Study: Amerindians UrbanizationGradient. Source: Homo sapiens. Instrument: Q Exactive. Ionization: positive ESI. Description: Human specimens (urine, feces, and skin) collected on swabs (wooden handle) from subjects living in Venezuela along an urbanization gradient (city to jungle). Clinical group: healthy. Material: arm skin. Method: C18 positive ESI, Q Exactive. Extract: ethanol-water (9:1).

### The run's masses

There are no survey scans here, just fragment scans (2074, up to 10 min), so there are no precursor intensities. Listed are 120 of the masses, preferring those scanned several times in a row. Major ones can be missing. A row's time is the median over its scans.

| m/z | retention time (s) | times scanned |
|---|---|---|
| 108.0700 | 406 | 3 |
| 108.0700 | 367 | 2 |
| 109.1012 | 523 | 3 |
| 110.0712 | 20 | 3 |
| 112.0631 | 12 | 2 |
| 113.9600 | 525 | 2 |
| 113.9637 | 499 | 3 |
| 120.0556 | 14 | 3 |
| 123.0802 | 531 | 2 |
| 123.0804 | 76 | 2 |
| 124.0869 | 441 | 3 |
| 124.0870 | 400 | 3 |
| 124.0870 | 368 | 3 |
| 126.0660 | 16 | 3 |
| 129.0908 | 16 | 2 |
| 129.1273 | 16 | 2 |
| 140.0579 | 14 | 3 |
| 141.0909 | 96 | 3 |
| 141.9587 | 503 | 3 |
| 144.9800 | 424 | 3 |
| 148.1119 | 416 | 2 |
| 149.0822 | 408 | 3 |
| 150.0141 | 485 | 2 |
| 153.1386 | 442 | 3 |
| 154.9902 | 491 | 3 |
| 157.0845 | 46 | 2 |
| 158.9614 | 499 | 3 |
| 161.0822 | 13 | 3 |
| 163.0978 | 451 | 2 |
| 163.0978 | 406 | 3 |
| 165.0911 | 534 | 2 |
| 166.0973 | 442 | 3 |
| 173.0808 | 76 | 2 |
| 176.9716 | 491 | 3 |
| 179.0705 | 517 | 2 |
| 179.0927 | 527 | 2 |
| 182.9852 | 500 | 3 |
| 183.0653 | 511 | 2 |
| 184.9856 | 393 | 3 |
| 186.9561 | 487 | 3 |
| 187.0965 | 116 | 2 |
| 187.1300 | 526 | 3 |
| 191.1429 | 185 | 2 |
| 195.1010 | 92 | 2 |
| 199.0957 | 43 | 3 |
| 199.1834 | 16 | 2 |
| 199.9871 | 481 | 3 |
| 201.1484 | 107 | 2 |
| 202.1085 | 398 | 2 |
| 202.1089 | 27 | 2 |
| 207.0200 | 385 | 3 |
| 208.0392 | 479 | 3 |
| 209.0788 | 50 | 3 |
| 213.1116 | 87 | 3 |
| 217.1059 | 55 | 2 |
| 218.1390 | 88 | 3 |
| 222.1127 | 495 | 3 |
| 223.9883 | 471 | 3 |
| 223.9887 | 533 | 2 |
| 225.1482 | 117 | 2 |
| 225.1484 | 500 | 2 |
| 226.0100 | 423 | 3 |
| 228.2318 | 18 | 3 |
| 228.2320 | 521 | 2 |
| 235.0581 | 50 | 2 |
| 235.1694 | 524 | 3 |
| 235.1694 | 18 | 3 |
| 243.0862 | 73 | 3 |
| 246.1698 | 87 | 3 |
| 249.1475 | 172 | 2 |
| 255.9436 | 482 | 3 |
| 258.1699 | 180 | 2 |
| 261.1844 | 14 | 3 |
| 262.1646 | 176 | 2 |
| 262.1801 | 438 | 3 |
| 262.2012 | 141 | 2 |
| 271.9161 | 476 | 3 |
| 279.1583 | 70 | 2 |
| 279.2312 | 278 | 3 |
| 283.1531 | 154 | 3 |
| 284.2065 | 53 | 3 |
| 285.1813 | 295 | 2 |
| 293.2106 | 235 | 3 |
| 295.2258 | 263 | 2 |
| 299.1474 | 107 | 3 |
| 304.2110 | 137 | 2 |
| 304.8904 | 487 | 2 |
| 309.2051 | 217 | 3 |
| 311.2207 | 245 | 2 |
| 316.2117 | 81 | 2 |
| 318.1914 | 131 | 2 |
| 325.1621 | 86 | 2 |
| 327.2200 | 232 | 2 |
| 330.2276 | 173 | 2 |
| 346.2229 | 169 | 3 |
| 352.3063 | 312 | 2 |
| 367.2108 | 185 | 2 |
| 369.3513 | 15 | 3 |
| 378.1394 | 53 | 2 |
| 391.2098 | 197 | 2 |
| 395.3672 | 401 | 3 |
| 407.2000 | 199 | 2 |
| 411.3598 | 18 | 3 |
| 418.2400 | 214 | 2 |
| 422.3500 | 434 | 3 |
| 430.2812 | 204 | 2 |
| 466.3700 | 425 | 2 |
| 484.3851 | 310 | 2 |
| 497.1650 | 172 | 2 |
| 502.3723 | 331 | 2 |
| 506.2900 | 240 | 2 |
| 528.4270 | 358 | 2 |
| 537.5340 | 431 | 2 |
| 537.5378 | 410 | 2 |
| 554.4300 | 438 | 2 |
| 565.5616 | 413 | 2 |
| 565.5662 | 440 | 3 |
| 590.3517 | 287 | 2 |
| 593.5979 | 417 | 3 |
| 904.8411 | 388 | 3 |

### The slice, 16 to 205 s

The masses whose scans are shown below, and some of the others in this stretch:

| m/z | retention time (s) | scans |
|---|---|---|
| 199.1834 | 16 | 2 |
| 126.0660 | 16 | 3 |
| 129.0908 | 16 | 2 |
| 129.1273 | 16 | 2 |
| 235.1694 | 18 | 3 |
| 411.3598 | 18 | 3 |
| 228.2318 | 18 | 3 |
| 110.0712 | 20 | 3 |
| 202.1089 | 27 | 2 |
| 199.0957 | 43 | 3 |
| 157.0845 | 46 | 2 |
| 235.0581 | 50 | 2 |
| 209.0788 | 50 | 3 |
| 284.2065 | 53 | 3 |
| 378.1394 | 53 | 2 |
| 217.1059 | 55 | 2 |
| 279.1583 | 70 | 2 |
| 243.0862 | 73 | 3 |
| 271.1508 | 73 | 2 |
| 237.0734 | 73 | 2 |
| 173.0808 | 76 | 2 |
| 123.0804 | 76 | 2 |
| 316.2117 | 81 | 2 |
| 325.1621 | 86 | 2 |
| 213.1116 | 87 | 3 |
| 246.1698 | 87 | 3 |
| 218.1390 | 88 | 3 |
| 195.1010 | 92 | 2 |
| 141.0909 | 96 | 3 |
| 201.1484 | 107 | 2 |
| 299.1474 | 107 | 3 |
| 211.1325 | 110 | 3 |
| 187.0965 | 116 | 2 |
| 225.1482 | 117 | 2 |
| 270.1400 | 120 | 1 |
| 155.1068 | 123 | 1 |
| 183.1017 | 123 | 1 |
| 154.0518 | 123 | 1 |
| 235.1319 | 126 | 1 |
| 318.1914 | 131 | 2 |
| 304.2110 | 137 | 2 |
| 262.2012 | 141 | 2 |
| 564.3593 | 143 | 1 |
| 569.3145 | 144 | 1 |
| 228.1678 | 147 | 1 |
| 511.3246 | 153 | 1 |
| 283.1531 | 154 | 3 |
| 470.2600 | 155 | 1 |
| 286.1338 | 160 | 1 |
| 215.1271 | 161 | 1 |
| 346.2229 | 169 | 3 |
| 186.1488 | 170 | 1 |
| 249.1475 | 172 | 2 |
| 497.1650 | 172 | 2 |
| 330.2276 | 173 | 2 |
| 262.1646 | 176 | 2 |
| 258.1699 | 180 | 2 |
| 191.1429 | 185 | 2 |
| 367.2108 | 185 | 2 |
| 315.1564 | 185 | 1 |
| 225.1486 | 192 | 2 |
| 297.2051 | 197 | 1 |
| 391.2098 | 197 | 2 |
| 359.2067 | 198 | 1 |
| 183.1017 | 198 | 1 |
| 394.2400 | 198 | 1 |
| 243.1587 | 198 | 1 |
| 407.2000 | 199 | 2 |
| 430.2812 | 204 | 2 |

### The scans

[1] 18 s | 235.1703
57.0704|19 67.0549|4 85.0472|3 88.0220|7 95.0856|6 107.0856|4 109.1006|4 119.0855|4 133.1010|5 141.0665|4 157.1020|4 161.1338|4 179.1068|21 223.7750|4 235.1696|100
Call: Precursor loses C4H8 to 179.1068. Assigned product ions: 179.1068 C11H15O2+, 57.0704 C4H9+. Likely 3,5-Ditert-butyl-4-hydroxybenzaldehyde, CC(C)(C)c1cc(C=O)cc(C(C)(C)C)c1O or a close isomer (C15H22O2, [M+H]+).
Possible structures for C15H22O2 [M+H]+ (probability):
48% 3,5-Ditert-butyl-4-hydroxybenzaldehyde, CC(C)(C)c1cc(C=O)cc(C(C)(C)C)c1O
9% 3,5-Di-tert-butylsalicylaldehyde, CC(C)(C)c1cc(C=O)c(O)c(C(C)(C)C)c1
43% other

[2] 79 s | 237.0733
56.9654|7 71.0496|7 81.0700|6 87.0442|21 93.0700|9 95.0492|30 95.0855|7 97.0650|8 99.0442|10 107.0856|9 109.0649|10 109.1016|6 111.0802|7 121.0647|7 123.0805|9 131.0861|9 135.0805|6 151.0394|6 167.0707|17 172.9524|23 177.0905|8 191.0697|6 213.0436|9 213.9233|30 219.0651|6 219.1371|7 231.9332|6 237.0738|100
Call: Peaks explained: 95.0492 C6H7O+, 87.0442 C4H7O2+. Ion C10H14NaO5+, likely [M+Na]+ of C10H14O5; structure open.

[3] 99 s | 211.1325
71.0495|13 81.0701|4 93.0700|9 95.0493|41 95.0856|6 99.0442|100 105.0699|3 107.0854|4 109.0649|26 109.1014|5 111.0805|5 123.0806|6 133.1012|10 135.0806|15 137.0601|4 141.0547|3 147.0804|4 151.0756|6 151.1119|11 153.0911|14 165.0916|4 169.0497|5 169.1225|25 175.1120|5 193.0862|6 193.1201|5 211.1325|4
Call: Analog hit: Dihydrojasmonic Acid | CCCCCC1C(=O)CCC1CC(=O)O | [M+H-H2O]+ | delta +15.9949 | +O. 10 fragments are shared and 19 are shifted. Ion formula C12H19O3+. The scaffold is a hypothesis.

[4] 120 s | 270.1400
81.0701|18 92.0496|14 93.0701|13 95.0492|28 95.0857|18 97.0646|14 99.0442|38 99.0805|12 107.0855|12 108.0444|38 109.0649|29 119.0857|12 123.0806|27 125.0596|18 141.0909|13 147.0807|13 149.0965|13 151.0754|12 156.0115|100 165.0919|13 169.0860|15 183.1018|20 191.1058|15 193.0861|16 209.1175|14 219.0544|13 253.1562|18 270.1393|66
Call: Unassigned.

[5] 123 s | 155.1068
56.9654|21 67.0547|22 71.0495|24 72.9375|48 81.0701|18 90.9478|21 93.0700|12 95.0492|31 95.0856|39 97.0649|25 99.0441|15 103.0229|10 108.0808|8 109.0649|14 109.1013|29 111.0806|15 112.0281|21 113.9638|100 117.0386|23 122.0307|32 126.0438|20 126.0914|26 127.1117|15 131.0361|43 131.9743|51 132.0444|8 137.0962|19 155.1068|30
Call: Precursor loses H2O to 137.0962, CH2O2 to 109.1013, C4H8 to 99.0441, C2H4O2 to 95.0856. Fragment formulas: 109.1013 C8H13+, 95.0856 C7H11+, 95.0492 C6H7O+. Ion C9H15O2+, likely [M+H]+ of C9H14O2; structure open. Much of the strong signal is not assigned to this ion.

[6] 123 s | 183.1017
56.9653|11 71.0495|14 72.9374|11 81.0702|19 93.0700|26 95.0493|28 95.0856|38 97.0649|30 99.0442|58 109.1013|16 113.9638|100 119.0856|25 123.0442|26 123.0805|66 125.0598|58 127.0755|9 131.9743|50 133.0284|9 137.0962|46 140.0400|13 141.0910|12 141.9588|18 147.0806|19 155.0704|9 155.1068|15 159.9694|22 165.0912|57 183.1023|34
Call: Precursor loses H2O to 165.0912, 2 H2O to 147.0806, CH2O2 to 137.0962, CH2O2 + H2O to 119.0856. Fragments: 125.0598 C7H9O2+, 99.0442 C5H7O2+. Ion formula C10H15O3+; adduct and structure open.

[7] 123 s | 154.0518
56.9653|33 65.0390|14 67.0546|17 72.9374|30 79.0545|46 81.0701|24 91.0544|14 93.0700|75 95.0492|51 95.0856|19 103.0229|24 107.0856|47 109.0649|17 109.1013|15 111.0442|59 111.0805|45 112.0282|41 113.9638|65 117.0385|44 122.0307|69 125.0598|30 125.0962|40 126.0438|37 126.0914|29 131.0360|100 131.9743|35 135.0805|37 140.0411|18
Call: By mass alone: 111.0442 C6H7O2+, 91.0544 C7H7+, 79.0545 C6H7+, 67.0546 C5H7+, 65.0390 C5H5+.

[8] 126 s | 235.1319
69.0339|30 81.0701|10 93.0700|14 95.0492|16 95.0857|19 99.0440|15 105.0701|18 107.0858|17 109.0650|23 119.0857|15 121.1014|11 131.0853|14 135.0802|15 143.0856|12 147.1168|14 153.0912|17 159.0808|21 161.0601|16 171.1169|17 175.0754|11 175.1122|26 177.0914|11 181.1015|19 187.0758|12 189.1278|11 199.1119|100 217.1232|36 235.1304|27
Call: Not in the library, but it fragments like Rupestonic acid (C=C(C(=O)O)C1CCC(C)C2CC(=O)C(C)=C2C1) offset by -14.0157 = -CH2. (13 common, 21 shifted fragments) Likely C14H18O3, observed as [M+H]+. The scaffold is a hypothesis.

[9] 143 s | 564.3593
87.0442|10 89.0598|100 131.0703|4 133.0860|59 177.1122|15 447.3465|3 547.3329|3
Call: Losses: H3N (ammonia) to 547.3329. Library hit: dodecaethylene glycol; C24H50O13; [M+NH4]+; OCCOCCOCCOCCOCCOCCOCCOCCOCCOCCOCCOCCO. (Organic oxygen compounds > Organooxygen compounds)

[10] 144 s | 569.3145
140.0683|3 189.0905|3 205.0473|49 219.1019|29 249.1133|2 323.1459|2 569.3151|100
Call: Comes out with scan 9, and the two masses fit one molecule, C24H50O13, as [M+NH4]+ there and [M+Na]+ here. C24H50O13, seen as [M+Na]+; assigned to dodecaethylene glycol, OCCOCCOCCOCCOCCOCCOCCOCCOCCOCCOCCOCCO. Class: Organooxygen compounds. This ion alone may not settle the call.

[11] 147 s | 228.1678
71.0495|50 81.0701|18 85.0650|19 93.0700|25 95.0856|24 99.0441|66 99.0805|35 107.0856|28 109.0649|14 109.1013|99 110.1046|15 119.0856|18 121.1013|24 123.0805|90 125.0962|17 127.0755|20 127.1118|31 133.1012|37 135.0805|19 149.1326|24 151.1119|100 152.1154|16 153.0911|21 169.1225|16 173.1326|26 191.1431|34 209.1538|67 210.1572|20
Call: Ion C13H23O3+, likely [M+H]+ of C13H22O3; structure open. The selected precursor is its M+1 isotope peak.

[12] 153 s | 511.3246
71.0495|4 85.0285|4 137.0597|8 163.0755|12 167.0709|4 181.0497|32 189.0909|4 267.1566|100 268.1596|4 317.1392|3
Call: Fragments: 267.1566 C13H24NaO4+, 181.0497 C9H9O4+, 163.0755 C10H11O2+, 137.0597 C8H9O2+. Ion formula C26H48NaO8+; adduct and structure open.

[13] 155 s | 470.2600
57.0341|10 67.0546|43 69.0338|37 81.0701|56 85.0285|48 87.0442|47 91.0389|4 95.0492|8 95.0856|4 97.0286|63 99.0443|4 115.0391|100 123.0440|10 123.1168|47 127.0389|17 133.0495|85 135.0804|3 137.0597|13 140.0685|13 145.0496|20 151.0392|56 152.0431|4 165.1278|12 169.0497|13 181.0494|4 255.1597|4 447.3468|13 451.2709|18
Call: Assigned ions: 133.0495 C5H9O4+, 115.0391 C5H7O3+, 97.0286 C5H5O2+. Ion C20H40NO11+, likely [M+NH4]+ of C20H36O11; structure open.

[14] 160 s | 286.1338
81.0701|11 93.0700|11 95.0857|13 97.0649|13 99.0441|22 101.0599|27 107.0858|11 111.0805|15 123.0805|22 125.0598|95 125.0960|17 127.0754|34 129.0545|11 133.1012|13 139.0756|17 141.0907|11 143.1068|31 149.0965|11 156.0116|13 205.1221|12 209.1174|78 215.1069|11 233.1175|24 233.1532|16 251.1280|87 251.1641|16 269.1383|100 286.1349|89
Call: By mass alone: 143.1068 C8H15O2+, 125.0598 C7H9O2+, 107.0858 C8H11+, 101.0599 C5H9O2+, 95.0857 C7H11+.

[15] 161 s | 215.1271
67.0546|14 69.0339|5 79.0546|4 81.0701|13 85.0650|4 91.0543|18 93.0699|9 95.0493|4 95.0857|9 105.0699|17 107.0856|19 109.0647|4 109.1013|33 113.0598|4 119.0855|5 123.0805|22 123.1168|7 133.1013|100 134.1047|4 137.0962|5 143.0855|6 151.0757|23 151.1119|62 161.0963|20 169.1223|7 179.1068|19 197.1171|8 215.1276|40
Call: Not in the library, but it fragments like Dodecanedioic acid (O=C(O)CCCCCCCCCCC(=O)O) offset by -16.0313 = -CH4. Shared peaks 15, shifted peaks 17. Ion C11H19O4+, neutral C11H18O4. The formula is firmer than the structure.

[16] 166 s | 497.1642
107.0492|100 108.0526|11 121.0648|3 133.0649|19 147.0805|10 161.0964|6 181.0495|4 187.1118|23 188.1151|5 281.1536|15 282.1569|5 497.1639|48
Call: Assigned ions: 281.1536 C19H21O2+, 187.1118 C13H15O+, 133.0649 C9H9O+, 107.0492 C7H7O+. Ion C21H30NaO12+, likely [M+Na]+ of C21H30O12; structure open.

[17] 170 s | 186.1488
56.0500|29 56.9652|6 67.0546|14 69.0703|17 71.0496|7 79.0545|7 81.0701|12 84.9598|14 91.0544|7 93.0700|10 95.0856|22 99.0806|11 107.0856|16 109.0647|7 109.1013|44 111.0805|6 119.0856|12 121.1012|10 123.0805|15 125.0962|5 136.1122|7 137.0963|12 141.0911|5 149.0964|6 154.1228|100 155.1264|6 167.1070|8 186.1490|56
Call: Fragment formulas: 154.1228 C9H16NO+, 109.1013 C8H13+, 56.0500 C3H6N+. Ion C10H20NO2+, likely [M+H]+ of C10H19NO2; structure open.

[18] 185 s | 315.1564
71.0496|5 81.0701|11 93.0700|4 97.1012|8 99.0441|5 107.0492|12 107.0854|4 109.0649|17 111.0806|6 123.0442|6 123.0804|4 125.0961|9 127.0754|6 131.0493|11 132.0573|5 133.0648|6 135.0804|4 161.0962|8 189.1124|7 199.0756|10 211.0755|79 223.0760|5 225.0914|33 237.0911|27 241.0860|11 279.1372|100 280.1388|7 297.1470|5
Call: Ion formula C17H24NaO4+; adduct and structure open. This ion alone may not settle the call.

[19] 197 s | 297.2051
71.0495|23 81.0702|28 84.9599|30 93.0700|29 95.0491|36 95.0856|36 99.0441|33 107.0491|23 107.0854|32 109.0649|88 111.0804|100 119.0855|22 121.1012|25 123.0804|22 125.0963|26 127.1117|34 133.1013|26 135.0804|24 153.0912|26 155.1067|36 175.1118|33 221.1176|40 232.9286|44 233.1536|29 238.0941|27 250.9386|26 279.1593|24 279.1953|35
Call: Precursor loses H2O to 279.1953. Best ion formula, uncertain: C17H29O4+.

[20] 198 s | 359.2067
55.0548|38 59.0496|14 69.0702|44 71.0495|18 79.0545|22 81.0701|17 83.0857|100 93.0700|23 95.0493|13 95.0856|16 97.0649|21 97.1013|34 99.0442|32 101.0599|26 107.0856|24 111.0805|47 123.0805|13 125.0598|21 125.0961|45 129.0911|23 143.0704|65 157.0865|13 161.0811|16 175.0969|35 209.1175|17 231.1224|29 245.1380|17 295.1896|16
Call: Ion C18H31O7+, likely [M+H]+ of C18H30O7; structure open.

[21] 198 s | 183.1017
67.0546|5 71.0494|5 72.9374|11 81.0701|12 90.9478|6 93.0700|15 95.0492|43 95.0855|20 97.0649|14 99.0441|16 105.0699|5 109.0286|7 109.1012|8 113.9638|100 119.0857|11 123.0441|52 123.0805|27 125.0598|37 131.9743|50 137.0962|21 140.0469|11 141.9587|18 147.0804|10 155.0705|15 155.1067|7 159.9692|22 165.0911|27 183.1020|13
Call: Precursor loses H2O to 165.0911, C2H4 to 155.0705, CH2O2 to 137.0962, CH2O2 + H2O to 119.0857. Ion C10H15O3+, likely [M+H]+ of C10H14O3; structure open.

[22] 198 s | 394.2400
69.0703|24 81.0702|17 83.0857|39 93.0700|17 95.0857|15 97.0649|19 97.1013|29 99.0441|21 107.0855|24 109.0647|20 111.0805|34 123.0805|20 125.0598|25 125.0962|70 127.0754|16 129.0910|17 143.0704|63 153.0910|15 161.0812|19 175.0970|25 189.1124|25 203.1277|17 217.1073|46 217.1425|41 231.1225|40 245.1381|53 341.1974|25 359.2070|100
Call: By mass alone: 143.0704 C7H11O3+, 107.0855 C8H11+, 97.1013 C7H13+, 83.0857 C6H11+, 69.0703 C5H9+.

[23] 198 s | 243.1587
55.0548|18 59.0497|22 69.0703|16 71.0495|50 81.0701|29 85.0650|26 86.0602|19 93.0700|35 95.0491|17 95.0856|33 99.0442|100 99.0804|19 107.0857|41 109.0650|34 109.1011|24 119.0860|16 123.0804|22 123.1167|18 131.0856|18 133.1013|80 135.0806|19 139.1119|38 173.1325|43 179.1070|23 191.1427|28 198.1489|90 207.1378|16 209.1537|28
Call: Precursor loses 2 H2O to 207.1378. Ion C13H23O4+, likely [M+H]+ of C13H22O4; structure open.

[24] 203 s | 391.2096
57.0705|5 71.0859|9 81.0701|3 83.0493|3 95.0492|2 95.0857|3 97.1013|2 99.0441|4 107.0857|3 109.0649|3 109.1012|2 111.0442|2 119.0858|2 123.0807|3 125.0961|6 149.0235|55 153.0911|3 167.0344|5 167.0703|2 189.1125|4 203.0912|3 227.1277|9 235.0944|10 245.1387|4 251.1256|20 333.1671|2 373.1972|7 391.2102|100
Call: Ion C20H32NaO6+, likely [M+Na]+ of C20H32O6; structure open.

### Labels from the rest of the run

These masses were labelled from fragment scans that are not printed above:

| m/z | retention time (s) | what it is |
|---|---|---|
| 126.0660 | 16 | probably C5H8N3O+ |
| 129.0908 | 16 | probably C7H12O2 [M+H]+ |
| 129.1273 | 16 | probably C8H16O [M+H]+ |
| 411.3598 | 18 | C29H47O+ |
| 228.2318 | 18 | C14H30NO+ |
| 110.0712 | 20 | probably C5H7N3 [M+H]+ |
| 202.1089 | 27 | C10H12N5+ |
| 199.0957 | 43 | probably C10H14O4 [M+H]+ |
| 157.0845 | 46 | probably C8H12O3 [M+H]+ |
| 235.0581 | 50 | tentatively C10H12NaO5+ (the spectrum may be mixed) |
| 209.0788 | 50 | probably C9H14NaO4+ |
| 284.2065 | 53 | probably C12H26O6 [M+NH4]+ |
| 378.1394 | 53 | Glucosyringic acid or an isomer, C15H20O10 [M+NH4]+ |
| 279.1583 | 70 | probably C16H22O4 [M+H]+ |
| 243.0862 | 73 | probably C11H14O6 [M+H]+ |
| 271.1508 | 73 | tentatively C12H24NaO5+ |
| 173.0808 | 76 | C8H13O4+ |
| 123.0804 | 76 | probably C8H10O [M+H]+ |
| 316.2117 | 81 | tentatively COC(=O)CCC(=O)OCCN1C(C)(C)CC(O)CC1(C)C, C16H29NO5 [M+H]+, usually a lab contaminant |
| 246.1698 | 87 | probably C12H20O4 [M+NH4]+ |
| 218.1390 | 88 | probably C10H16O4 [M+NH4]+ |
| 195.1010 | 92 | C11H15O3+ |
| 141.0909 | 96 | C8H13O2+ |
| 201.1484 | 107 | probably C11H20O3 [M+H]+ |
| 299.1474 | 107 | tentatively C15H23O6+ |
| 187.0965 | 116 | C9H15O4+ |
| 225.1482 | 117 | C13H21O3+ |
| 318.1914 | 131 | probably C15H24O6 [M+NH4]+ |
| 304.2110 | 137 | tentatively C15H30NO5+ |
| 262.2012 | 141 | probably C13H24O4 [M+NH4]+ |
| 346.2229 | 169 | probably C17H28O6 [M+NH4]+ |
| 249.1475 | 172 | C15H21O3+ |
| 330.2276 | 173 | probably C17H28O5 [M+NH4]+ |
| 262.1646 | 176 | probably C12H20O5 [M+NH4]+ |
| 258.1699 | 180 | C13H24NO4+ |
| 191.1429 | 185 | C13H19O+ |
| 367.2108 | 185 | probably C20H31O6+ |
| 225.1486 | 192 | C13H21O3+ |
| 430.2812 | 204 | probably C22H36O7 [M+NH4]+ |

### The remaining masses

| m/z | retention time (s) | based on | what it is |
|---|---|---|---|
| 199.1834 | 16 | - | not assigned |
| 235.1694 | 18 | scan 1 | likely 3,5-Ditert-butyl-4-hydroxybenzaldehyde or an isomer, C15H22O2 [M+H]+, usually a lab contaminant |
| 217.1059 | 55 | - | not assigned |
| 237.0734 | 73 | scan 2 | probably C10H14O5 [M+Na]+ |
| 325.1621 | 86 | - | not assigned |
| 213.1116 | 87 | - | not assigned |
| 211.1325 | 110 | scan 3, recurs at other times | C12H19O3+ (perhaps background, or a peak's tail) |
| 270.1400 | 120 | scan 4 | not assigned |
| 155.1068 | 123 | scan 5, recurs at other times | probably C9H14O2 [M+H]+ (the spectrum may be mixed) (perhaps background, or a peak's tail) |
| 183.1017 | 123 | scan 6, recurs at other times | C10H15O3+ (perhaps background, or a peak's tail) |
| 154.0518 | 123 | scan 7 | not assigned |
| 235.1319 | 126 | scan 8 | probably C14H18O3 [M+H]+ |
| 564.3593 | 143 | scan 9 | putatively dodecaethylene glycol, C24H50O13 [M+NH4]+, usually a lab contaminant |
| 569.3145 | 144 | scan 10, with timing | probably [M+Na]+ of the molecule that gives 564.3593 (putatively dodecaethylene glycol), usually a lab contaminant |
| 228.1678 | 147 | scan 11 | perhaps an isotope peak of C13H23O3+ |
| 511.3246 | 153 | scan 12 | C26H48NaO8+ |
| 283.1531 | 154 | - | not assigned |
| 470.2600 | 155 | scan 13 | probably C20H36O11 [M+NH4]+ |
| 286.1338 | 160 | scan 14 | not assigned |
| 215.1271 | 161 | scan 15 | C11H19O4+ |
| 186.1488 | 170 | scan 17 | probably C10H19NO2 [M+H]+ |
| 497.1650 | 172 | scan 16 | probably C21H30O12 [M+Na]+ |
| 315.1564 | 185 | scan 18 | probably C17H24NaO4+ |
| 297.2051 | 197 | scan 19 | tentatively C17H29O4+ |
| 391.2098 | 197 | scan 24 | probably C20H32O6 [M+Na]+ |
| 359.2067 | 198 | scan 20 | probably C18H30O7 [M+H]+ |
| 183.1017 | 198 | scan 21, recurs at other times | probably C10H14O3 [M+H]+ (perhaps background, or a peak's tail) |
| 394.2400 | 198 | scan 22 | not assigned |
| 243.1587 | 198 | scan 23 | probably C13H22O4 [M+H]+ |
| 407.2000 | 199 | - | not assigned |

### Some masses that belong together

- At 143 s, 2 masses probably come from one molecule, putatively dodecaethylene glycol (C24H50O13), usually a lab contaminant: 564.3593 [M+NH4]+ and 569.3145 [M+Na]+.